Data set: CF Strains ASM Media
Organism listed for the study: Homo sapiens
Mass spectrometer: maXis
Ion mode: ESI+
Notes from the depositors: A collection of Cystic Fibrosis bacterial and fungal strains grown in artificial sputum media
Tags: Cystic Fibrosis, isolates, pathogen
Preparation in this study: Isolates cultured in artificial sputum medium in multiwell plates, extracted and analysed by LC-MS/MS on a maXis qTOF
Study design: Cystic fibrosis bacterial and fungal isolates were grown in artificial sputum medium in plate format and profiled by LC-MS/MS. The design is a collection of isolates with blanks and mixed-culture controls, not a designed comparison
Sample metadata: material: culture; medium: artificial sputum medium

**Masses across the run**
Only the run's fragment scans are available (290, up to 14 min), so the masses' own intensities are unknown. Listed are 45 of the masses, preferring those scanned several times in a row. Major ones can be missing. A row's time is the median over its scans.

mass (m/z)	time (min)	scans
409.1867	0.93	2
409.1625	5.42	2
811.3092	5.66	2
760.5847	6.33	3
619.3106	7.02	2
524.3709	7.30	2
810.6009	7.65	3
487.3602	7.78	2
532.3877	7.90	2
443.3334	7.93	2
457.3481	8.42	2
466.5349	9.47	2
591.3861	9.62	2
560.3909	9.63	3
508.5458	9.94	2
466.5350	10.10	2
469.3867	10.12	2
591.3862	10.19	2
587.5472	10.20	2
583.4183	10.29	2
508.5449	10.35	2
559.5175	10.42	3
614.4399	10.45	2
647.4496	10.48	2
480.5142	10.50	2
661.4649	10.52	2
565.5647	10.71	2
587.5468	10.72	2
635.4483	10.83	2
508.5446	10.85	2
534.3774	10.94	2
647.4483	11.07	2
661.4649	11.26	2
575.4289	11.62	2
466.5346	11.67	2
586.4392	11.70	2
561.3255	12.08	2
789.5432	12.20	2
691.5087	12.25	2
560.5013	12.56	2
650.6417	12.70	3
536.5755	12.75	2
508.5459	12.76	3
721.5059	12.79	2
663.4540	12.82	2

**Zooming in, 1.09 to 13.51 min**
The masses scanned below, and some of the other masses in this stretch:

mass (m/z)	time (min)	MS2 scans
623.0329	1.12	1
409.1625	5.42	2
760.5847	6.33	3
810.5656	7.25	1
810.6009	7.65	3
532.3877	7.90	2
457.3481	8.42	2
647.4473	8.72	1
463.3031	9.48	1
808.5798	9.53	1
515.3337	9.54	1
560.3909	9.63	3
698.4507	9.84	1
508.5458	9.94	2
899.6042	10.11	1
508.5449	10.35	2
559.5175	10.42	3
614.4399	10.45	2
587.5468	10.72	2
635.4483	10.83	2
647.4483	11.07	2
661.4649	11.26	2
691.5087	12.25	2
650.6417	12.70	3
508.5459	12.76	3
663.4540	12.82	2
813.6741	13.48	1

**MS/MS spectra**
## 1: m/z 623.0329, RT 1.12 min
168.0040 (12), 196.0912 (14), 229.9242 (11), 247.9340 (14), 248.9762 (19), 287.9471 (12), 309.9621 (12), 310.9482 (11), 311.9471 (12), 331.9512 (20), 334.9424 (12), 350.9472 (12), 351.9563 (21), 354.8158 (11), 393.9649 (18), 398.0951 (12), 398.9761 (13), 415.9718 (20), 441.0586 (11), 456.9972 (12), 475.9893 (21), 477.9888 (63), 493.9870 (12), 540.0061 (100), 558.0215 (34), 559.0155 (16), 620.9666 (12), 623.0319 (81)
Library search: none. No formula scored well. Neutral losses: CH2O2 + H2O to 559.0155, C5H7NO3 to 493.9870.

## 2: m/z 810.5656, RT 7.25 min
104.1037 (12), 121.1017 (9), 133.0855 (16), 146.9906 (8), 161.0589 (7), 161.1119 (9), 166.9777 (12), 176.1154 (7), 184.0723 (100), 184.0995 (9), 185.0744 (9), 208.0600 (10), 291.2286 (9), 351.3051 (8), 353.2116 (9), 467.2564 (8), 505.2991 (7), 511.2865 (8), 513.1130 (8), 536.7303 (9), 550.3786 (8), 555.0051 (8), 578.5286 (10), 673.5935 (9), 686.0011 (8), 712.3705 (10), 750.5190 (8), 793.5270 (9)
Tentative composition C45H81NO9P+. Class: Glycerophospholipids.
Peak formulas, by exact mass:
m/z 467.2564 C25H40O6P+
m/z 208.0600 C10H10NO4+
m/z 184.0723 C5H15NO4P+
m/z 161.0589 C10H9O2+
m/z 121.1017 C9H13+

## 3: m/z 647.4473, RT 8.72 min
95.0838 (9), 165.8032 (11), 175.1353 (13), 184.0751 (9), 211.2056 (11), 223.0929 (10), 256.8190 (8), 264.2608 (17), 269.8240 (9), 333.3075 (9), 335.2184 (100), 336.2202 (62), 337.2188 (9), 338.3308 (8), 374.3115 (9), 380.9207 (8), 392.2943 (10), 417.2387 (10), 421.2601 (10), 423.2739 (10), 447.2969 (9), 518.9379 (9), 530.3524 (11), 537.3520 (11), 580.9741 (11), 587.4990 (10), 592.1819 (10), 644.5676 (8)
Tentative composition C36H64NaO8+. This scan alone may not settle the call. Much of the strong signal is not assigned to this ion.

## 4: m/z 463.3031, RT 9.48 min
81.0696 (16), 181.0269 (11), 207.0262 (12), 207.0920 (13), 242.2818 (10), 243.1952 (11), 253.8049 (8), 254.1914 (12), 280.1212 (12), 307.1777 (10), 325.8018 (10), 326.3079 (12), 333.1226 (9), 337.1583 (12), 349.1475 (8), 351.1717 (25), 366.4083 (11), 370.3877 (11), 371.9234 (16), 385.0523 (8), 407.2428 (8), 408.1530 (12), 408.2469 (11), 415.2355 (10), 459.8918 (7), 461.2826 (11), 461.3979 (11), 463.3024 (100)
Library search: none. No formula scored well. Neutral losses: C4H8 to 407.2428. Fragments with one fitting formula: 81.0696 C6H9+.

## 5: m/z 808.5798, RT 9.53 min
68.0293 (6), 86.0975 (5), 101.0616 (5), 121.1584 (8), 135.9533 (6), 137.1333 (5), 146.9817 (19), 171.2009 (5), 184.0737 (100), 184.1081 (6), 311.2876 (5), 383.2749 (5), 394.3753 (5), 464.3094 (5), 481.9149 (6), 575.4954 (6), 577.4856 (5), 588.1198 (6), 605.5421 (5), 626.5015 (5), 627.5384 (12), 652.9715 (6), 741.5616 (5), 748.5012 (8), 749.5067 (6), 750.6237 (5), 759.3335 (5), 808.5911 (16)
A weak lead: PC 38:5, C46H82NO8P, [M+H]+.
Peak formulas, by exact mass:
m/z 808.5911 C46H83NO8P+ precursor
m/z 749.5067 C43H74O8P+ loss of C3H9N
m/z 627.5384 C41H71O4+
m/z 383.2749 C29H35+
m/z 184.0737 C5H15NO4P+
m/z 137.1333 C10H17+
m/z 86.0975 C5H12N+

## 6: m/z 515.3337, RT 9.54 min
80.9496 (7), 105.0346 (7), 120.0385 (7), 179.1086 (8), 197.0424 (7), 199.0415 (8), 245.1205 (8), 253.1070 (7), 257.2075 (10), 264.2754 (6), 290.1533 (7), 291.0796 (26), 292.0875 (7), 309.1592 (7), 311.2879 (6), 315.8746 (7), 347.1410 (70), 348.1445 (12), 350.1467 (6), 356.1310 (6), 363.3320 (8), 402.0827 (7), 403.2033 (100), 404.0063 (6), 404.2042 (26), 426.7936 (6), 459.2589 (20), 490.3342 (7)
Likely formula C31H47O4P ([M+H]+, ion C31H48O4P+). This scan alone may not settle the call.
Peak formulas, by exact mass:
m/z 403.2033 C23H32O4P+
m/z 347.1410 C19H24O4P+
m/z 309.1592 C17H26O3P+
m/z 291.0796 C15H16O4P+
m/z 105.0346 C7H5O+
Structure candidates for C31H47O4P [M+H]+, most likely first:
CC(=O)CP(=O)(Oc1ccc(C(C)(C)C)cc1C(C)(C)C)Oc1ccc(C(C)(C)C)cc1C(C)(C)C (in silico) 5%
CC(C)(C)c1cc2c(c(C(C)(C)C)c1)OP(=O)(O)Oc1c(cc(C(C)(C)C)cc1C(C)(C)C)CCC2 5%
other 90%

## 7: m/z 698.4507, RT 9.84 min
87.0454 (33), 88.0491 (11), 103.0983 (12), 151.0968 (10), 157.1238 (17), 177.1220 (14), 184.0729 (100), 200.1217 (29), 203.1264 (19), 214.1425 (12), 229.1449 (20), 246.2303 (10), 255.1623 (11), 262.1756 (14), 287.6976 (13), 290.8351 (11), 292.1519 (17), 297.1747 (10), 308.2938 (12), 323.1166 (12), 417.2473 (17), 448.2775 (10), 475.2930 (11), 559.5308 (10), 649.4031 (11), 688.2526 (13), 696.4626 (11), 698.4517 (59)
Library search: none. No formula scored well. Fragments with one fitting formula: 103.0983 C3H11N4+, 87.0454 C4H7O2+.

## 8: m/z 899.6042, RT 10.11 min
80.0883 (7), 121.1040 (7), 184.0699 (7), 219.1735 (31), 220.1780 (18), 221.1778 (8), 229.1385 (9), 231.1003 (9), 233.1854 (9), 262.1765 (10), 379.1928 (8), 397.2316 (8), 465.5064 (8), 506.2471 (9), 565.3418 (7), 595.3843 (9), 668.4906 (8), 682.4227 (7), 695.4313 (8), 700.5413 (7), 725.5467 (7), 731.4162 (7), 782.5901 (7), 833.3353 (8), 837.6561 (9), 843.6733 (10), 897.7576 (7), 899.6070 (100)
A weak lead: PI 40:3, C49H89O13P, [M+H-H2O]+.
Peak formulas, by exact mass:
m/z 899.6070 C49H88O12P+ precursor
m/z 731.4162 C37H64O12P+
m/z 595.3843 C33H55O9+
m/z 565.3418 C31H49O9+
m/z 465.5064 C32H65O+
m/z 379.1928 C24H27O4+
m/z 219.1735 C15H23O+

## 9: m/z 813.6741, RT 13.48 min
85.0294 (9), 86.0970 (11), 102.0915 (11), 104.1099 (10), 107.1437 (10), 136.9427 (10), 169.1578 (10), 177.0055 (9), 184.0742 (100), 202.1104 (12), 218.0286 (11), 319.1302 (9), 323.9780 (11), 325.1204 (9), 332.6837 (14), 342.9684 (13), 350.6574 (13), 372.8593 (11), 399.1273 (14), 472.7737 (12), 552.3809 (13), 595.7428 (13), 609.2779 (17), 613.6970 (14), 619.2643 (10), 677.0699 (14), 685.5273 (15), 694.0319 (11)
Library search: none. No formula scored well. Fragments with one fitting formula: 86.0970 C5H12N+, 85.0294 C4H5O2+.

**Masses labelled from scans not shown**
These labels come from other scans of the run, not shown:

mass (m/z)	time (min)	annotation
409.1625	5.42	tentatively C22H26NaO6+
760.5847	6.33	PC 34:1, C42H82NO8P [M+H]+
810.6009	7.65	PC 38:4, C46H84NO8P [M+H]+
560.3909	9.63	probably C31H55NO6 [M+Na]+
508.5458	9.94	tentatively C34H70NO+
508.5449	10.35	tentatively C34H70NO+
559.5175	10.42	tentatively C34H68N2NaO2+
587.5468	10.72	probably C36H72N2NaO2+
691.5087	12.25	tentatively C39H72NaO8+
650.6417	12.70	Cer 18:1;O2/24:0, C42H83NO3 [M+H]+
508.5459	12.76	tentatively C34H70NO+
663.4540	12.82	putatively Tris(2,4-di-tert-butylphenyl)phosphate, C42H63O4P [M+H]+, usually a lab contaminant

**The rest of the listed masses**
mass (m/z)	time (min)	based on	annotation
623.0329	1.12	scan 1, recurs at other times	unassigned (perhaps background, or a peak's tail)
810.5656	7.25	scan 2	tentatively C45H81NO9P+
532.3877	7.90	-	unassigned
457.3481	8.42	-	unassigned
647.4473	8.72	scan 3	tentatively C36H64NaO8+ (the spectrum may be mixed)
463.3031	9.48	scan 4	unassigned
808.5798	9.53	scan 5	tentatively PC 38:5, C46H82NO8P [M+H]+
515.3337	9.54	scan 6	probably C31H47O4P [M+H]+
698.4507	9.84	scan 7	unassigned
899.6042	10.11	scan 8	tentatively PI 40:3, C49H89O13P [M+H-H2O]+
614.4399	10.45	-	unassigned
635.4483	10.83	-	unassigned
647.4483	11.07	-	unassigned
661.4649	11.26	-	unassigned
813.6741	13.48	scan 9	unassigned